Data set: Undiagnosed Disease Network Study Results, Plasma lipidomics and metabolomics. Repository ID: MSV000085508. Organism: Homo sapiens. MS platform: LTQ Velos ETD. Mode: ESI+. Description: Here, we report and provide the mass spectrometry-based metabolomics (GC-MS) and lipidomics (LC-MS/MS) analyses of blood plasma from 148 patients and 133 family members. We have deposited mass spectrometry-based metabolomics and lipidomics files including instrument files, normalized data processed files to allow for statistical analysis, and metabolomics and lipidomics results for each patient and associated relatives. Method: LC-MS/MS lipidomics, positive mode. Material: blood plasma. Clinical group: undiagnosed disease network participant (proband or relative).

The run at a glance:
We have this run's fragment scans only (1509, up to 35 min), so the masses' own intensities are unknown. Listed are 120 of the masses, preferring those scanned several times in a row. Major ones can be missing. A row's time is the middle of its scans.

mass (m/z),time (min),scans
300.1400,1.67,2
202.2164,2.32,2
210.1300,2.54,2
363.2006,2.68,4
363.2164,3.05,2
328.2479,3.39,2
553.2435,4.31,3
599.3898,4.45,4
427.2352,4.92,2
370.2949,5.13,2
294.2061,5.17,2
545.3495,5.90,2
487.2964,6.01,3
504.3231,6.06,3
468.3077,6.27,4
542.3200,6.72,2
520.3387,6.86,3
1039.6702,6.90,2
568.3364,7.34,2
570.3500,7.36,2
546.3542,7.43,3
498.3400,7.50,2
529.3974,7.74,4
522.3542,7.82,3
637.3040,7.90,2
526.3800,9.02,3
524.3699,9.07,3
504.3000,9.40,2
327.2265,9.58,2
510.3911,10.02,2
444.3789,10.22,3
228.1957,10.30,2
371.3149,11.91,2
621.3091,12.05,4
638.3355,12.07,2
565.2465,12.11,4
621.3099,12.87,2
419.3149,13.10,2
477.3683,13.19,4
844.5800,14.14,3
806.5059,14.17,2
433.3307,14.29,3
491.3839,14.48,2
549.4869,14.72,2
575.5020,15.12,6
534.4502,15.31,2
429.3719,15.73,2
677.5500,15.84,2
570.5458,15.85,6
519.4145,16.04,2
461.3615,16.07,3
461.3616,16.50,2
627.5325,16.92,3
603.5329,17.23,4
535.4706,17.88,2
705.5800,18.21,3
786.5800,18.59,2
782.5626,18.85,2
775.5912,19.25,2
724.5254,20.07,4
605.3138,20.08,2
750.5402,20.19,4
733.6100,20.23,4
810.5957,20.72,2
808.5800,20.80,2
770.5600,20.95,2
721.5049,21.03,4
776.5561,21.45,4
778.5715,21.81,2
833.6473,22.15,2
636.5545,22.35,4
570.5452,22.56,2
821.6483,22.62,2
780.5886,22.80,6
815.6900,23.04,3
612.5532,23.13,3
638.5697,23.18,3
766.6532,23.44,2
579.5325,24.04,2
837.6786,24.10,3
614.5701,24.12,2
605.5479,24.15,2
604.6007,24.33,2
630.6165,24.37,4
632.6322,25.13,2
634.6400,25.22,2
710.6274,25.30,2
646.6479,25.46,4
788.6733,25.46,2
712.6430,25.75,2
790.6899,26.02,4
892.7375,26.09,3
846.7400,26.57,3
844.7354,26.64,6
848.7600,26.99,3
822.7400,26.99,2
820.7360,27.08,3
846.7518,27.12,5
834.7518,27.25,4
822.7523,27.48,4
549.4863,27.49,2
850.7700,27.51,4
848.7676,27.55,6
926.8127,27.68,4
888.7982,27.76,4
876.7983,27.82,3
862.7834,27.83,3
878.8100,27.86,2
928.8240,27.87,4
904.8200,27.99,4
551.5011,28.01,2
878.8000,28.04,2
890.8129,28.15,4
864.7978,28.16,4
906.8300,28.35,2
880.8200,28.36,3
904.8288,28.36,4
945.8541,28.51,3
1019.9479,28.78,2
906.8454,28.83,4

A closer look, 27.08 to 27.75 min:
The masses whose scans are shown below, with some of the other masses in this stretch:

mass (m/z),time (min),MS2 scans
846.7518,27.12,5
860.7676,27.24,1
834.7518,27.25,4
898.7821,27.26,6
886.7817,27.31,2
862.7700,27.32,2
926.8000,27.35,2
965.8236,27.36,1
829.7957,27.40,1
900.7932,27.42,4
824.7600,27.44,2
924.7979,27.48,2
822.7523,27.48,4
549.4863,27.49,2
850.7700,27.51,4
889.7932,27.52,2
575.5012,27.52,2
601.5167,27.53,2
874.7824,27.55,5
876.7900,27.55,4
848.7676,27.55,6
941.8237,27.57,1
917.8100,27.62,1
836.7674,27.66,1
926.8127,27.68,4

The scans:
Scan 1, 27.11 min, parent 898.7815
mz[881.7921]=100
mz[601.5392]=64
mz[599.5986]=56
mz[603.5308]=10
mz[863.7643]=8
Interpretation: Tentative composition C57H104NO6+. A better scan would help confirm this.
Peaks: 599.5986 C38H79O4+; 601.5392 C36H73O6+

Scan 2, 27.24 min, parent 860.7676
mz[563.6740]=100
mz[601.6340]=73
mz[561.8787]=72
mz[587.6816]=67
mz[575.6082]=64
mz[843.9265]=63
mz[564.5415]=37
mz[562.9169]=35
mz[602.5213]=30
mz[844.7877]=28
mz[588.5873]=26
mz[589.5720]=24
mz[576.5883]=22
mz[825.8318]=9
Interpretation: Tentative composition C54H102NO6+.

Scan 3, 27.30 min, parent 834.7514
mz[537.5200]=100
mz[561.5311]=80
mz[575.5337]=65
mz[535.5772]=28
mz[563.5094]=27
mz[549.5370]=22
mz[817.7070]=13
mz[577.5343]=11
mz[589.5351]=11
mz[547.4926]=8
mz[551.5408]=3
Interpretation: The ion is C52H100NO6+. A better scan would help confirm this.

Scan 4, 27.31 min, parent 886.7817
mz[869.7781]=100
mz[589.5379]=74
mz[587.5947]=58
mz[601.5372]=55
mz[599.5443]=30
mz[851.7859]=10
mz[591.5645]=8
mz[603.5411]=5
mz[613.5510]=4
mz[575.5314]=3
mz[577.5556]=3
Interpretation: Tentative composition C56H104NO6+. A better scan would help confirm this.

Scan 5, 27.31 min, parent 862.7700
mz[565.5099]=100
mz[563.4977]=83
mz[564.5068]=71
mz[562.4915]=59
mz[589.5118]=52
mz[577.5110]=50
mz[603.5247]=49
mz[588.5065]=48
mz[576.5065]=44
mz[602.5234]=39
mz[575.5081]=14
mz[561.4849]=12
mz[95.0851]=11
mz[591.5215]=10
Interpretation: Tentative composition C54H102NO6+. The selected precursor is its M+2 isotope peak.

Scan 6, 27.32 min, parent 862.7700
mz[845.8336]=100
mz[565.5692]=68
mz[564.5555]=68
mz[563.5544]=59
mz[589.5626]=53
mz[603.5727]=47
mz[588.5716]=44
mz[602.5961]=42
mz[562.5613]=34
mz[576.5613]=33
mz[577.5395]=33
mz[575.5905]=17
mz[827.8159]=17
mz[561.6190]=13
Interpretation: Tentative composition C54H102NO6+. The selected precursor is its M+2 isotope peak.

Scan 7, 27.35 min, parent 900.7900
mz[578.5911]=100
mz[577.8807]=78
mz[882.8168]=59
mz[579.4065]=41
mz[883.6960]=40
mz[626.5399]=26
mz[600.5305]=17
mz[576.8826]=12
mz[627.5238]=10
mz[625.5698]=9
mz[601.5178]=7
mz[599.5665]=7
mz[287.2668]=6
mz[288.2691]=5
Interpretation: Tentative composition C57H104NO6+. The selected precursor is its M+2 isotope peak.

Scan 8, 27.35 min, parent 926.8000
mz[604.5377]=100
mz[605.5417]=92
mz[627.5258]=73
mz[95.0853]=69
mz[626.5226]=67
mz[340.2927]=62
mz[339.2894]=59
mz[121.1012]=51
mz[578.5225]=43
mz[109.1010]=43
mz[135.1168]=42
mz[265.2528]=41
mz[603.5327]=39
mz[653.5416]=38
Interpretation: The ion is C59H106NO6+. Class: Glycerolipids. The selected precursor is its M+2 isotope peak.

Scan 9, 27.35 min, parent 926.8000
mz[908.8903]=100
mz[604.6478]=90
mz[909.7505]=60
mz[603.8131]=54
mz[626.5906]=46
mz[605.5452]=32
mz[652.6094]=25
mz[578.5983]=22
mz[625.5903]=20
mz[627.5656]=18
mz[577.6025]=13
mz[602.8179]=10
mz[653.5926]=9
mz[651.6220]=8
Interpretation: Tentative composition C59H106NO6+. The selected precursor is its M+2 isotope peak.

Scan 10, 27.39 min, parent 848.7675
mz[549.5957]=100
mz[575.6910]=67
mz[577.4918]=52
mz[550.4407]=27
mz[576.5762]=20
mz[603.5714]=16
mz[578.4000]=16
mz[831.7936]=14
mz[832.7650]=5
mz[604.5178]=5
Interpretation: The ion is C53H102NO6+. A better scan would help confirm this.

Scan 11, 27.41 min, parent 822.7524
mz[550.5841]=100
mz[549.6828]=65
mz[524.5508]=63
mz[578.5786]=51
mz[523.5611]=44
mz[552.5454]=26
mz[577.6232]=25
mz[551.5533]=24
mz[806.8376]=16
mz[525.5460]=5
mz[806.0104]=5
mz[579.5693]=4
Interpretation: Tentative composition C51H100NO6+.

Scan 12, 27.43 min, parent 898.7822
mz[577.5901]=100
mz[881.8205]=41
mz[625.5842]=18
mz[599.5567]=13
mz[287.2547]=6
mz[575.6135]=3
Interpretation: Likely formula C57H100O6 ([M+NH4]+, ion C57H104NO6+). Class: Glycerolipids. A better scan would help confirm this.
Peaks: 577.5901 C39H77O2+

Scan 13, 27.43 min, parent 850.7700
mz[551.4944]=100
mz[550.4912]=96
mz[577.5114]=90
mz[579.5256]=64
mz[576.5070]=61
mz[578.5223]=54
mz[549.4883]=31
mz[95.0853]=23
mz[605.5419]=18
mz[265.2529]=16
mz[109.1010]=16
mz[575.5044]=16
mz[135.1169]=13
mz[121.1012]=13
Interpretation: Tentative composition C53H102NO6+. The selected precursor is its M+2 isotope peak.

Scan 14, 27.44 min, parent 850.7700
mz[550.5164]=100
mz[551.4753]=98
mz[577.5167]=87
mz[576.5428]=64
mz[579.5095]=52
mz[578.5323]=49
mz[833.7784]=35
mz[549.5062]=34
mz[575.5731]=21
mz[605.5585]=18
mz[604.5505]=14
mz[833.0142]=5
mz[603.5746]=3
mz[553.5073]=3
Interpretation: Tentative composition C53H102NO6+. The selected precursor is its M+2 isotope peak.

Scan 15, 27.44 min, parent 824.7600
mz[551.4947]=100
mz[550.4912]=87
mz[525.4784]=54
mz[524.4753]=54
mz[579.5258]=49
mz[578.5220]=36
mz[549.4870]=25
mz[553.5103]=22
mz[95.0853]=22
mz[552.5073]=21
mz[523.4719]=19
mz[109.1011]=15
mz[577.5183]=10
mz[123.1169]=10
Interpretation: Low-mass fragments fit 123.1169 C9H15+, 109.1011 C8H13+, 95.0853 C7H11+. Formula: undetermined. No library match.

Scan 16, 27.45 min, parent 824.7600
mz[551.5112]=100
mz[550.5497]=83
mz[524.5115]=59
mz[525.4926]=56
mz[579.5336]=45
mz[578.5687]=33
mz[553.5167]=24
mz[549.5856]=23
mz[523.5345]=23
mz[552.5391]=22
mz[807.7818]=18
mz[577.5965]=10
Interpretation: Tentative composition C51H100NO6+. The selected precursor is its M+2 isotope peak.

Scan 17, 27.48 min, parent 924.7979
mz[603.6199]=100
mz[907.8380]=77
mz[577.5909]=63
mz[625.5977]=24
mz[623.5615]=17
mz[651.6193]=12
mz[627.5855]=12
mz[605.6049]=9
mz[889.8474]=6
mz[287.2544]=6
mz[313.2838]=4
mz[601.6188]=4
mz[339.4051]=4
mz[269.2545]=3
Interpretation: The ion is C59H106NO6+. A better scan would help confirm this.

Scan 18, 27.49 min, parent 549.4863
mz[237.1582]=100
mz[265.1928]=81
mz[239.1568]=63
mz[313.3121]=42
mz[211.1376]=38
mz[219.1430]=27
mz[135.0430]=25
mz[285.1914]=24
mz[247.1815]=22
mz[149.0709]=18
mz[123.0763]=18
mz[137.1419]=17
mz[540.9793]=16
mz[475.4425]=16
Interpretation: The ion is C35H65O4+. A better scan would help confirm this.

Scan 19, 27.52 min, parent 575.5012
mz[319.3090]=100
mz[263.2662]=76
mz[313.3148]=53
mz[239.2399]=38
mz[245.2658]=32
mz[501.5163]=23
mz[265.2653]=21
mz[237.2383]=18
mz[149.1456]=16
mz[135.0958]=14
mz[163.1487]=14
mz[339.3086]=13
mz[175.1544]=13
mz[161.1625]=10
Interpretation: The ion is C37H67O4+. A better scan would help confirm this. Much of the strong signal is not assigned to this ion.

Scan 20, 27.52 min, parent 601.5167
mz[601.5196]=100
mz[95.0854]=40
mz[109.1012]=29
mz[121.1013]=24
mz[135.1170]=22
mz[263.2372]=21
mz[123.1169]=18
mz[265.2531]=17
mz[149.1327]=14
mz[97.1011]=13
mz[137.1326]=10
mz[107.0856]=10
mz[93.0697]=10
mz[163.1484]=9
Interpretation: Tentative composition C39H69O4+.
Peaks: 93.0697 C7H9+; 95.0854 C7H11+; 97.1011 C7H13+; 107.0856 C8H11+; 109.1012 C8H13+; 121.1013 C9H13+; 123.1169 C9H15+; 135.1170 C10H15+; 137.1326 C10H17+; 149.1327 C11H17+; 163.1484 C12H19+; 263.2372 C18H31O+; 265.2531 C18H33O+; 601.5196 C39H69O4+ (precursor)

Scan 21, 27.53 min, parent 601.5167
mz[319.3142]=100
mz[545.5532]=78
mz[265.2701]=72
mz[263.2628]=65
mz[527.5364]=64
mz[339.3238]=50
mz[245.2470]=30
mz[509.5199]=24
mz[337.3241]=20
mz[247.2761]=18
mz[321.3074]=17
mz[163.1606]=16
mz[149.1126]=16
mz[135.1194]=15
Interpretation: Tentative composition C39H69O4+. Much of the strong signal is not assigned to this ion.

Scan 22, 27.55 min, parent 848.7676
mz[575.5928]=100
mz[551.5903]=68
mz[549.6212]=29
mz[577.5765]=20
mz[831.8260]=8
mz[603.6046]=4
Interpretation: The ion is C53H102NO6+. A better scan would help confirm this.

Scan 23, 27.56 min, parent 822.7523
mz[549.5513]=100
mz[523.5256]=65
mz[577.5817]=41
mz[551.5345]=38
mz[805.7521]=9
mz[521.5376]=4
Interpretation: Tentative composition C51H100NO6+. A better scan would help confirm this.

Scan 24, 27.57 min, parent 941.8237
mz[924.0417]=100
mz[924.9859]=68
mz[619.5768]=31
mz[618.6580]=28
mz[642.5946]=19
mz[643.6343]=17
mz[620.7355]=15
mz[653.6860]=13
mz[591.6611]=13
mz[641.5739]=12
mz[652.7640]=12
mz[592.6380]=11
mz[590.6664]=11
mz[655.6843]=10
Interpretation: The ion is C59H109N2O6+. Another ion of the same compound would help confirm this.

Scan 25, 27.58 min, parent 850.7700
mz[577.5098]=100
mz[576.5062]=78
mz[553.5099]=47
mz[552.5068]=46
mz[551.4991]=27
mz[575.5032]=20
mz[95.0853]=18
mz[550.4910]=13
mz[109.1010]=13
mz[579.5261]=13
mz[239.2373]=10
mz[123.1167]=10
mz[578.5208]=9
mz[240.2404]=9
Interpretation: Tentative composition C53H102NO6+. The selected precursor is its M+2 isotope peak.

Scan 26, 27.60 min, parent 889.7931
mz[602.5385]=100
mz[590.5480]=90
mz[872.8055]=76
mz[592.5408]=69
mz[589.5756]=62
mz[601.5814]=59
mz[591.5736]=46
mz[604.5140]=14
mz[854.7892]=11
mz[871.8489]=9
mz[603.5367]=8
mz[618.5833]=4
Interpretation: Tentative composition C55H105N2O6+. Another ion of the same compound would help confirm this.
Peaks: 590.5480 C38H72NO3+; 591.5736 C39H75O3+; 601.5814 C40H75NO2+•; 602.5385 C38H70N2O3+•; 603.5367 C39H71O4+; 618.5833 C40H76NO3+

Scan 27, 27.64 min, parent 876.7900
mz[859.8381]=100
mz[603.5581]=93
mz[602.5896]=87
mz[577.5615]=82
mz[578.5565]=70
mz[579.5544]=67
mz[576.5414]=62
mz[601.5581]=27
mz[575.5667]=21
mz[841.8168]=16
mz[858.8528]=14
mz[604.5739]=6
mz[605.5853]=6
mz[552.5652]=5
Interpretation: Tentative composition C55H104NO6+. The selected precursor is its M+2 isotope peak.

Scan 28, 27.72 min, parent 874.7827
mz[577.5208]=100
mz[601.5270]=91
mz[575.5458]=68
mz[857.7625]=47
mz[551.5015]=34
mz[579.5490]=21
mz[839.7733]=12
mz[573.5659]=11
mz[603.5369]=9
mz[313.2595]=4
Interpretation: Tentative composition C55H104NO6+.
Peaks: 551.5015 C35H67O4+; 577.5208 C37H69O4+; 603.5369 C39H71O4+; 839.7733 C55H101NO4+•; 857.7625 C55H101O6+ (NH3 lost)

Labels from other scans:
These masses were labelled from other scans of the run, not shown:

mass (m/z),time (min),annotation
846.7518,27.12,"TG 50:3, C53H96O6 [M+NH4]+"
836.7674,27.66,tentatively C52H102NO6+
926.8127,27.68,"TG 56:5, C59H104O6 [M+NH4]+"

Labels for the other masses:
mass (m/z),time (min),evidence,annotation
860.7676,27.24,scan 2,tentatively C54H102NO6+
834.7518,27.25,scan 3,probably C52H100NO6+
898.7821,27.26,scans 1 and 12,probably C57H100O6 [M+NH4]+
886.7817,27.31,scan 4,tentatively C56H104NO6+
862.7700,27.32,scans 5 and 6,perhaps an isotope peak of C54H102NO6+
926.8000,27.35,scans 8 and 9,perhaps an isotope peak of C59H106NO6+
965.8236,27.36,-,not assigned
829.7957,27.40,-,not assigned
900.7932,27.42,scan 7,perhaps an isotope peak of C57H104NO6+
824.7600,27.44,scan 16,perhaps an isotope peak of C51H100NO6+
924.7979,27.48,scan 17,probably C59H106NO6+
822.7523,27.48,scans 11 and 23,tentatively C51H100NO6+
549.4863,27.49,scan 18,probably C35H65O4+
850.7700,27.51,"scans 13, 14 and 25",perhaps an isotope peak of C53H102NO6+
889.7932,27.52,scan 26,tentatively C55H105N2O6+
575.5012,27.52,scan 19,probably C37H67O4+ (the spectrum may be mixed)
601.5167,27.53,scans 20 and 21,tentatively C39H69O4+
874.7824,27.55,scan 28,tentatively C55H104NO6+
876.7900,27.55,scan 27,perhaps an isotope peak of C55H104NO6+
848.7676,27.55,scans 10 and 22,probably C53H102NO6+
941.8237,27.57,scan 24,probably C59H109N2O6+
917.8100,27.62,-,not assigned